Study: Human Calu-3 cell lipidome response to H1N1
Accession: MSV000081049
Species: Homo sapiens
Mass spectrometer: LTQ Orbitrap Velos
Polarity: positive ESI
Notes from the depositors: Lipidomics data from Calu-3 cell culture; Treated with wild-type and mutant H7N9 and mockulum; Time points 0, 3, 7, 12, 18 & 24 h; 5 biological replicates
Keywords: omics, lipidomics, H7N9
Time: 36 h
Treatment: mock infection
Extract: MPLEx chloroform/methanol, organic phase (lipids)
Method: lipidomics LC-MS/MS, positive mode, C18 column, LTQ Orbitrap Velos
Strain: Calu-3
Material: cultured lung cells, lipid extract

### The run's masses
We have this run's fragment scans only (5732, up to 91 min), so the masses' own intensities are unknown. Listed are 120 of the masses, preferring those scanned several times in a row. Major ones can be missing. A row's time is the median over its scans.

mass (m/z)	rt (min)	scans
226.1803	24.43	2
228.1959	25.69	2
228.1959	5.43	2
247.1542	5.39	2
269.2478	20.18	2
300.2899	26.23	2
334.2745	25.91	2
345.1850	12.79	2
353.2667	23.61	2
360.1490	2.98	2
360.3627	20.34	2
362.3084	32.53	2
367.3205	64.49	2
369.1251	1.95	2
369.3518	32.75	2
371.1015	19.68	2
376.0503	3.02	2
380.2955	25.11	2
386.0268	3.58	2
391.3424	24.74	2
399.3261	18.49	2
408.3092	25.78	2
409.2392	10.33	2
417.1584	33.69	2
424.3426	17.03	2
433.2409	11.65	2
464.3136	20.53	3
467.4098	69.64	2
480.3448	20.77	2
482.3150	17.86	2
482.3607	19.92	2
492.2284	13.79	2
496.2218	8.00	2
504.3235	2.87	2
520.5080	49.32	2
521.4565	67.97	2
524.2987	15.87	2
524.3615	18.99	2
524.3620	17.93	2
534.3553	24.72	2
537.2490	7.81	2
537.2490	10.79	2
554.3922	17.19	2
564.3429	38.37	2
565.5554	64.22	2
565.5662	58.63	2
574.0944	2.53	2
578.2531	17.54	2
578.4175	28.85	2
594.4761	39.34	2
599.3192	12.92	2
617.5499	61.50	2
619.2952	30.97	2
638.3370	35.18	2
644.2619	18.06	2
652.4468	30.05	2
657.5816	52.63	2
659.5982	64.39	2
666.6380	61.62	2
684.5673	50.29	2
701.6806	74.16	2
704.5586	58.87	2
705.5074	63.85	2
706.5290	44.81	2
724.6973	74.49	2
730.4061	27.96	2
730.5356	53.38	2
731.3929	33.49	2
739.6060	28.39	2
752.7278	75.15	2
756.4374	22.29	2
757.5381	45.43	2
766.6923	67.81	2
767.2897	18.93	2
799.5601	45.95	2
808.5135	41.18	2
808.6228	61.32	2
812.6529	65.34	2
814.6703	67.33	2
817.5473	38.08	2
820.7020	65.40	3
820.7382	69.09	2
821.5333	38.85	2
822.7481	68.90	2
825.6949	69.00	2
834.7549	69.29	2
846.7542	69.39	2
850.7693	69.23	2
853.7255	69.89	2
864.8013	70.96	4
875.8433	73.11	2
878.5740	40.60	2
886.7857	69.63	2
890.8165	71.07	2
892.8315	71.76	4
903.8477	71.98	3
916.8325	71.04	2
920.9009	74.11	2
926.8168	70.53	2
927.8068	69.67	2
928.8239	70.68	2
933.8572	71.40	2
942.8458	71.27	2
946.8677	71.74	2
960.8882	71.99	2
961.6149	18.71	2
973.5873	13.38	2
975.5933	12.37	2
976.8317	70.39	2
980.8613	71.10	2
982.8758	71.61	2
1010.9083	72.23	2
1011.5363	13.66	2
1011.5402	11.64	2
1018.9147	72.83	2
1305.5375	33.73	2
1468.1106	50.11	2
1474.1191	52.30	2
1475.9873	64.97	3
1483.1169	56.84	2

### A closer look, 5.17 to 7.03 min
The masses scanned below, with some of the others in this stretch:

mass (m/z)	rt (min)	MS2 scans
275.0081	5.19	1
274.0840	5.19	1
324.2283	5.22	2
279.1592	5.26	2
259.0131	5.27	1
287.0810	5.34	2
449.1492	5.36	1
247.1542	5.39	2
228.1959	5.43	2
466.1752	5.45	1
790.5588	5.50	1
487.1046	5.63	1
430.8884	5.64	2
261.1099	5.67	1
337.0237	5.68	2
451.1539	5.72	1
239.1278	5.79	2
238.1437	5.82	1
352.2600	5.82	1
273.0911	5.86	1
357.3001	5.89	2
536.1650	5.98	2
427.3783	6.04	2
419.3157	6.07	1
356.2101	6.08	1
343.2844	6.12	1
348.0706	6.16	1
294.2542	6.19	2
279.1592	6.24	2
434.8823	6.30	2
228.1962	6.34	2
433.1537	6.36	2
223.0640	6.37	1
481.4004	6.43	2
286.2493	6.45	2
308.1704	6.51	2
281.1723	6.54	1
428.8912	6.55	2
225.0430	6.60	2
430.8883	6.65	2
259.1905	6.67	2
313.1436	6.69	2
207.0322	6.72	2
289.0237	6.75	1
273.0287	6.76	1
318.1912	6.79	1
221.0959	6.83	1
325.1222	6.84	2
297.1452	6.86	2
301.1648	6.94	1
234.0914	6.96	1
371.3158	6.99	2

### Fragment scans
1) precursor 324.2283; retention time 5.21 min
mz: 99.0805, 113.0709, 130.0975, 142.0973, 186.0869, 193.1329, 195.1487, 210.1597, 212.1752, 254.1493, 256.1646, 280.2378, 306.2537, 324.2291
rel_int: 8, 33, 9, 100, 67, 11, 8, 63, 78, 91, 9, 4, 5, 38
Assigned ions: 254.1493 C12H20N3O3+, 142.0973 C6H12N3O+. Best ion formula, uncertain: C17H30N3O3+. Estimated probability 0.60.

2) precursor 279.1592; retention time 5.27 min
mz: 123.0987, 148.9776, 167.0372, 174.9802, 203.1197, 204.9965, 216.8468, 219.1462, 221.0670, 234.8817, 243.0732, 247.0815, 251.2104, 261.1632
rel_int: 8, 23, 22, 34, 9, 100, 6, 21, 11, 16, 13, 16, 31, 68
Best ion formula, uncertain: C16H23O4+. This scan alone may not settle the call. Much of the strong signal is not assigned to this ion.

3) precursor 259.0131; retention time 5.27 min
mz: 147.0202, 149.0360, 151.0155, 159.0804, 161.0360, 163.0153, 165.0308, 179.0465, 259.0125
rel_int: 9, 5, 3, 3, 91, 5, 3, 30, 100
Likely metal adduct ion. Estimated probability 0.76.

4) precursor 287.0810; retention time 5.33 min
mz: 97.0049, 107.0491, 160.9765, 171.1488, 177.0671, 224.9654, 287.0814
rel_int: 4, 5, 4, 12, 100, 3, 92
Best ion formula, uncertain: C9H21O6P2+. Estimated probability 0.67.
Possible structures for C9H20O6P2 [M+H]+ (probability): CCC1(COP(C)(=O)OC)COP(C)(=O)OC1, p=0.28; not listed, p=0.72

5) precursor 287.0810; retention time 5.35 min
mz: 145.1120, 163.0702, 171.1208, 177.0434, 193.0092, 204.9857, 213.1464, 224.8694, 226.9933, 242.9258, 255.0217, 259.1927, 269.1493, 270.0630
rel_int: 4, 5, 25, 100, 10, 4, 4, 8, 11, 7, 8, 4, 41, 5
Best ion formula, uncertain: C9H21O6P2+. This scan alone may not settle the call. Estimated probability 0.69.
Possible structures for C9H20O6P2 [M+H]+ (probability): CCC1(COP(C)(=O)OC)COP(C)(=O)OC1, p=0.25; CCC1(COP(C)(=O)CO)COP(C)(=O)OC1, p=0.06; COP1(=O)OC(C)(P(=O)(OC)OC)CC1(C)C, p=0.05; not listed, p=0.64

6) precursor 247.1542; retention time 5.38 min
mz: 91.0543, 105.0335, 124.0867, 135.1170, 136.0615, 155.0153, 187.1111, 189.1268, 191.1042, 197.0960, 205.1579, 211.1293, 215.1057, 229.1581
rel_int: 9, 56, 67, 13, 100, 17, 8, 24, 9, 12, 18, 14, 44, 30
By mass alone: 124.0867 C6H10N3+. No confident formula. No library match.

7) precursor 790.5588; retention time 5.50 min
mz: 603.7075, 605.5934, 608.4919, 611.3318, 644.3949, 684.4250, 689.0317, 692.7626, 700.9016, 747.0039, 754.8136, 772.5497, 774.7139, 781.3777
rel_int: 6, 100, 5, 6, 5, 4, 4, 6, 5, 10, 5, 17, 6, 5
Losses from the precursor: H2O to 772.5497. Best ion formula, uncertain: C42H81NO10P+.

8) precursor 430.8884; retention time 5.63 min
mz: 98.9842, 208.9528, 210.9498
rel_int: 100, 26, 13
Likely inorganic or metal-containing ion. Estimated probability 0.80.

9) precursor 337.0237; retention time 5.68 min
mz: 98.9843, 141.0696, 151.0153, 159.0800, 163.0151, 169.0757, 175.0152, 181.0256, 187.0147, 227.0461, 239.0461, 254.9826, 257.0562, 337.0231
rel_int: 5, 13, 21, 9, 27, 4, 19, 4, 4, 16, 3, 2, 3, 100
Reads as calcium adduct ion (CaC13H13O8+). Estimated probability 0.56.

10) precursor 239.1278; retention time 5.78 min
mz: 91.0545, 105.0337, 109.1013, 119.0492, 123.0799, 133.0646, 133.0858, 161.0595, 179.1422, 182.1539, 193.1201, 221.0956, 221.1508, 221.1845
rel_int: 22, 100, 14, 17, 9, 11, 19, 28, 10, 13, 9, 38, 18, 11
Best ion formula, uncertain: C13H19O4+. Estimated probability 0.80.

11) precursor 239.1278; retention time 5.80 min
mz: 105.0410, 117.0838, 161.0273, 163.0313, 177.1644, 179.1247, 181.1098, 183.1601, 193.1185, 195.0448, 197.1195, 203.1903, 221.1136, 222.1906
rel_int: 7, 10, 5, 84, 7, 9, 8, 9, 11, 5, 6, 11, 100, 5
Best ion formula, uncertain: C13H19O4+. This scan alone may not settle the call.

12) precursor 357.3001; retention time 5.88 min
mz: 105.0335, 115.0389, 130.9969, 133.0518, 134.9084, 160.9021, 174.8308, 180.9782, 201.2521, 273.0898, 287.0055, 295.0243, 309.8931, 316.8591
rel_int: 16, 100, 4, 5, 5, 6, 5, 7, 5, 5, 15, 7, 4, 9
C21H41O4+; most likely C21H40O4 as [M+H]+. No structure assigned. Estimated probability 0.90. Class: Fatty Acyls. This scan alone may not settle the call.

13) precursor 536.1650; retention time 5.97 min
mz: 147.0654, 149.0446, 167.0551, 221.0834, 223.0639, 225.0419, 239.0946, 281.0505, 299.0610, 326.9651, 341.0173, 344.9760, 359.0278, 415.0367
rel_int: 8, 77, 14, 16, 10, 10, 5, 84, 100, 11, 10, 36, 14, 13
By mass alone: 149.0446 C5H9O5+, 147.0654 C6H11O4+. No confident formula. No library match.

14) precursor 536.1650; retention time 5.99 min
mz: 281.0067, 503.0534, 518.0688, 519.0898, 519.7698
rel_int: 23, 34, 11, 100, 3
Likely siloxane background ion. This scan alone may not settle the call. Estimated probability 0.93.

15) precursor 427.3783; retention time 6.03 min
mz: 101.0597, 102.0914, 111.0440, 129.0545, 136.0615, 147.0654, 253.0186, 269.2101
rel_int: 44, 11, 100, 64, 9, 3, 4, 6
C26H51O4+; most likely C26H50O4 as [M+H]+. No structure assigned. Estimated probability 0.98. Class: Fatty Acyls.
Possible structures for C26H50O4 [M+H]+ (probability): bis(8-methylnonyl) hexanedioate, CC(C)CCCCCCCOC(=O)CCCCC(=O)OCCCCCCCC(C)C, p=0.21; didecyl hexanedioate, CCCCCCCCCCOC(=O)CCCCC(=O)OCCCCCCCCCC, p=0.08; bis(5-methyl-2-propan-2-ylhexyl) hexanedioate, CC(C)CCC(COC(=O)CCCCC(=O)OCC(CCC(C)C)C(C)C)C(C)C, p=0.03; not listed, p=0.68

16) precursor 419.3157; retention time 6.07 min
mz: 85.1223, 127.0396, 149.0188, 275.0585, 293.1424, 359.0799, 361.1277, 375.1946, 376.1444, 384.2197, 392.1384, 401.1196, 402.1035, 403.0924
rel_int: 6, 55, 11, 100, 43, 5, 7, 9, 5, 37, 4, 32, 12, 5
Best ion formula, uncertain: C26H43O4+. Much of the strong signal is not assigned to this ion.

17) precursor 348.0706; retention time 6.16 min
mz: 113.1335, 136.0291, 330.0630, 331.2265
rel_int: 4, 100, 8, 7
No confident formula. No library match.

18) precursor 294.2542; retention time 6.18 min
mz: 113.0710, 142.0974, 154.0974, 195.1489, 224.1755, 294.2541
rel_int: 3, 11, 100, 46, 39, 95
Best ion formula, uncertain: C17H32N3O+. Estimated probability 0.50.

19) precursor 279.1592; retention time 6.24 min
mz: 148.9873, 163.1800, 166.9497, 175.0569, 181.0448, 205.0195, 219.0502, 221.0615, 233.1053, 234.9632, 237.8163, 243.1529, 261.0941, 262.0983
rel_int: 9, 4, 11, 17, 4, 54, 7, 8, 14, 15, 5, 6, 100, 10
Best ion formula, uncertain: C16H23O4+. This scan alone may not settle the call. Much of the strong signal is not assigned to this ion.

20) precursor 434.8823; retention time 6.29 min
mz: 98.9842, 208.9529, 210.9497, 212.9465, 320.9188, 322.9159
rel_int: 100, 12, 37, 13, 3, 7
Likely inorganic or metal-containing ion. Estimated probability 0.80.

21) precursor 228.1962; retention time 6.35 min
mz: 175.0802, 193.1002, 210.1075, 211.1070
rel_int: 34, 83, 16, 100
Best ion formula, uncertain: C13H26NO2+. This scan alone may not settle the call. Much of the strong signal is not assigned to this ion.

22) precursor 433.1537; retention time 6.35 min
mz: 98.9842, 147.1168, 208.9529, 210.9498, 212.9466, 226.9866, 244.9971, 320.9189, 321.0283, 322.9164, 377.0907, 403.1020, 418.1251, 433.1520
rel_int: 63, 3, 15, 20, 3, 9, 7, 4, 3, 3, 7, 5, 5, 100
Losses from the precursor: C4H8 to 377.0907. By mass alone: 147.1168 C11H15+. No confident formula. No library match.

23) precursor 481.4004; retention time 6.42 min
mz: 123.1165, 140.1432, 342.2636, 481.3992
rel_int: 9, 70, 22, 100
[M+H]+ of C28H52N2O4, probably Bis(2,2,6,6-tetramethyl-4-piperidyl)sebacate, CC1(C)CC(OC(=O)CCCCCCCCC(=O)OC2CC(C)(C)NC(C)(C)C2)CC(C)(C)N1. Estimated probability 0.78. Class: Fatty Acyls.
Possible structures for C28H52N2O4 [M+H]+ (probability): Bis(2,2,6,6-tetramethyl-4-piperidyl)sebacate, CC1(C)CC(OC(=O)CCCCCCCCC(=O)OC2CC(C)(C)NC(C)(C)C2)CC(C)(C)N1, p=0.78; not listed, p=0.22

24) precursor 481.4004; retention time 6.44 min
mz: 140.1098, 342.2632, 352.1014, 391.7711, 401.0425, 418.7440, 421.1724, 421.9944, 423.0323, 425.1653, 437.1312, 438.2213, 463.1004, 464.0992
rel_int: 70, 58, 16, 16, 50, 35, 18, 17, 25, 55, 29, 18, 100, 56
Ion formula C28H53N2O4+; adduct and structure open. This scan alone may not settle the call. Much of the strong signal is not assigned to this ion.

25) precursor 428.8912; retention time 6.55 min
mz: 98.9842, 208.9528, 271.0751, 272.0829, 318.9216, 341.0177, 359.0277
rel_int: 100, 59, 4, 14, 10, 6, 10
[M+H]+ of C9H15Cl6O4P; probably Tris(1,3-dichloro-2-propyl) phosphate, O=P(OC(CCl)CCl)(OC(CCl)CCl)OC(CCl)CCl or a near isomer. Estimated probability 0.77. Class: Organic phosphoric acids and derivatives.
Possible structures for C9H15Cl6O4P [M+H]+ (probability): Tris(1,3-dichloro-2-propyl) phosphate, O=P(OC(CCl)CCl)(OC(CCl)CCl)OC(CCl)CCl, p=0.40; not listed, p=0.60

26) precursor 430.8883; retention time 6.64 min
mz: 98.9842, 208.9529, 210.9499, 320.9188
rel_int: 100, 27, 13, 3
Likely inorganic or metal-containing ion. Estimated probability 0.80.

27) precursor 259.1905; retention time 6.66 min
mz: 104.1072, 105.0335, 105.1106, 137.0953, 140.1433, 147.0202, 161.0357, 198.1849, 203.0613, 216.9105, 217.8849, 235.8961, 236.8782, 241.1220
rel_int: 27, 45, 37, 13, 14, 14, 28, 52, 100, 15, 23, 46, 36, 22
Best ion formula, uncertain: C14H27O4+. This scan alone may not settle the call.

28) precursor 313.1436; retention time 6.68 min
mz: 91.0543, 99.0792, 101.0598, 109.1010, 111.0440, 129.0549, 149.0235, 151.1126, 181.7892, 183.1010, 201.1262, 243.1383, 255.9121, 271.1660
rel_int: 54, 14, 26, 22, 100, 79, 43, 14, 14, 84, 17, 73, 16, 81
Best ion formula, uncertain: C19H21O4+. Estimated probability 0.66.

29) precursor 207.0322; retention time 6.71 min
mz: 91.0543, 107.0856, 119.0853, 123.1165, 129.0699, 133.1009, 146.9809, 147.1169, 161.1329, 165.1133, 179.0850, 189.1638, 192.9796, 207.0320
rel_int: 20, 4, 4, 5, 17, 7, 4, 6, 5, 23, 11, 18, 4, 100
By mass alone: 91.0543 C7H7+. No confident formula. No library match.

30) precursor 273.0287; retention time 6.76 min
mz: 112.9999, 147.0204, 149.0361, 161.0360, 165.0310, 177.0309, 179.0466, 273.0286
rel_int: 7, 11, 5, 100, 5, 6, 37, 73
Likely metal adduct ion. Estimated probability 0.63.

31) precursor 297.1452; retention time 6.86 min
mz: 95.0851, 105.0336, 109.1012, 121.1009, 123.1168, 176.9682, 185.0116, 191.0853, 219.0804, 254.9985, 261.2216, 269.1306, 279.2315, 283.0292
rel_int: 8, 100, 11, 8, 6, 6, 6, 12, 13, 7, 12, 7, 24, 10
By mass alone: 123.1168 C9H15+, 121.1009 C9H13+, 109.1012 C8H13+, 95.0851 C7H11+. No confident formula. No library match.

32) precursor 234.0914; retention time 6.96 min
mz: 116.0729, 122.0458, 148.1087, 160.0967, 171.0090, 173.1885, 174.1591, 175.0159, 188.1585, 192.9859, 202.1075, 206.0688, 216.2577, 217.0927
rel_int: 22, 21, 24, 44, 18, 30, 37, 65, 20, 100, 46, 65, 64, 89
Ion formula C16H12NO+; adduct and structure open. This scan alone may not settle the call. Much of the strong signal is not assigned to this ion.

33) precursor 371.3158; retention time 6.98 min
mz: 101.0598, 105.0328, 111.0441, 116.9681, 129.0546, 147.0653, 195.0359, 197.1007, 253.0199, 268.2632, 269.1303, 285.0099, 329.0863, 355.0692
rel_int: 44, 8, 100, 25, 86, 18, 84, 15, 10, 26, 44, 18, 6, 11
Tentatively Di(2-ethylhexyl) adipate, CCCCC(CC)COC(=O)CCCCC(=O)OCC(CC)CCCC or a related isomer (C22H42O4, [M+H]+). Estimated probability 0.68. Class: Fatty Acyls.
Possible structures for C22H42O4 [M+H]+ (probability): Di(2-ethylhexyl) adipate, CCCCC(CC)COC(=O)CCCCC(=O)OCC(CC)CCCC, p=0.38; Dioctyl adipate, CCCCCCCCOC(=O)CCCCC(=O)OCCCCCCCC, p=0.05; not listed, p=0.57

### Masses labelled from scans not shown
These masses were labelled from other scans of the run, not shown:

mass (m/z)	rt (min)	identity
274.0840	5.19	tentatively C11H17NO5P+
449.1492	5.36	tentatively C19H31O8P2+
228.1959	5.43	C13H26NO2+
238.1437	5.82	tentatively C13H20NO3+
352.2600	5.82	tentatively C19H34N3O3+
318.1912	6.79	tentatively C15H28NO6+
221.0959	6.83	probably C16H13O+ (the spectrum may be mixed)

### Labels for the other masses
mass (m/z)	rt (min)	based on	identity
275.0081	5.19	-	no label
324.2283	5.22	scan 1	tentatively C17H30N3O3+
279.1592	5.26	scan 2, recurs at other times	tentatively C16H23O4+ (the spectrum may be mixed) (perhaps background, or a peak's tail)
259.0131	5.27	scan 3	probably a metal adduct ion
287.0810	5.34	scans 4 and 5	tentatively C9H21O6P2+
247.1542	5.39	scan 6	no label
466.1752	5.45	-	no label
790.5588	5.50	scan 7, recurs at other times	tentatively C42H81NO10P+ (perhaps background, or a peak's tail)
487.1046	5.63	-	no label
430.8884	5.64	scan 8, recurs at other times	probably an inorganic or metal-containing ion (perhaps background, or a peak's tail)
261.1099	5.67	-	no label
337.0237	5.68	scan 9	probably a calcium adduct ion
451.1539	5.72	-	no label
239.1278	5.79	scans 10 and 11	tentatively C13H19O4+
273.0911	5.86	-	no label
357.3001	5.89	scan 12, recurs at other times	probably C21H40O4 [M+H]+ (perhaps background, or a peak's tail)
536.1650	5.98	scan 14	probably a siloxane background ion
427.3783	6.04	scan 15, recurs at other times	probably C26H50O4 [M+H]+ (perhaps background, or a peak's tail)
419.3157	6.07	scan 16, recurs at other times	tentatively C26H43O4+ (the spectrum may be mixed) (perhaps background, or a peak's tail)
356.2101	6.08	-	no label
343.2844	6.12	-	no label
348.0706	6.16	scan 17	no label
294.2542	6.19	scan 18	tentatively C17H32N3O+
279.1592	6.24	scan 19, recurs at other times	tentatively C16H23O4+ (the spectrum may be mixed) (perhaps background, or a peak's tail)
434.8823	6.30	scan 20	probably an inorganic or metal-containing ion
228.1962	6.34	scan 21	tentatively C13H26NO2+ (the spectrum may be mixed)
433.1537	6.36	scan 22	no label
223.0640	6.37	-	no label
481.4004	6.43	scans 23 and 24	likely Bis(2,2,6,6-tetramethyl-4-piperidyl)sebacate, C28H52N2O4 [M+H]+, usually a lab contaminant
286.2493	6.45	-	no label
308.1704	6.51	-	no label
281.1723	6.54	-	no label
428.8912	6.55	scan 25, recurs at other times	likely Tris(1,3-dichloro-2-propyl) phosphate or an isomer, C9H15Cl6O4P [M+H]+, usually a lab contaminant (perhaps background, or a peak's tail)
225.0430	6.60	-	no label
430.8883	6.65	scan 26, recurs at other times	probably an inorganic or metal-containing ion (perhaps background, or a peak's tail)
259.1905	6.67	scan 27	tentatively C14H27O4+
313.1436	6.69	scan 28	tentatively C19H21O4+
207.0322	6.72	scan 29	no label
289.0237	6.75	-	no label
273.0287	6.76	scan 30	probably a metal adduct ion
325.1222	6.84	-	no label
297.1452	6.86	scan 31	no label
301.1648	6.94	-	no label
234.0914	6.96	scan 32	probably C16H12NO+ (the spectrum may be mixed)
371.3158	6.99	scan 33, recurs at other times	tentatively Di(2-ethylhexyl) adipate or an isomer, C22H42O4 [M+H]+, usually a lab contaminant (perhaps background, or a peak's tail)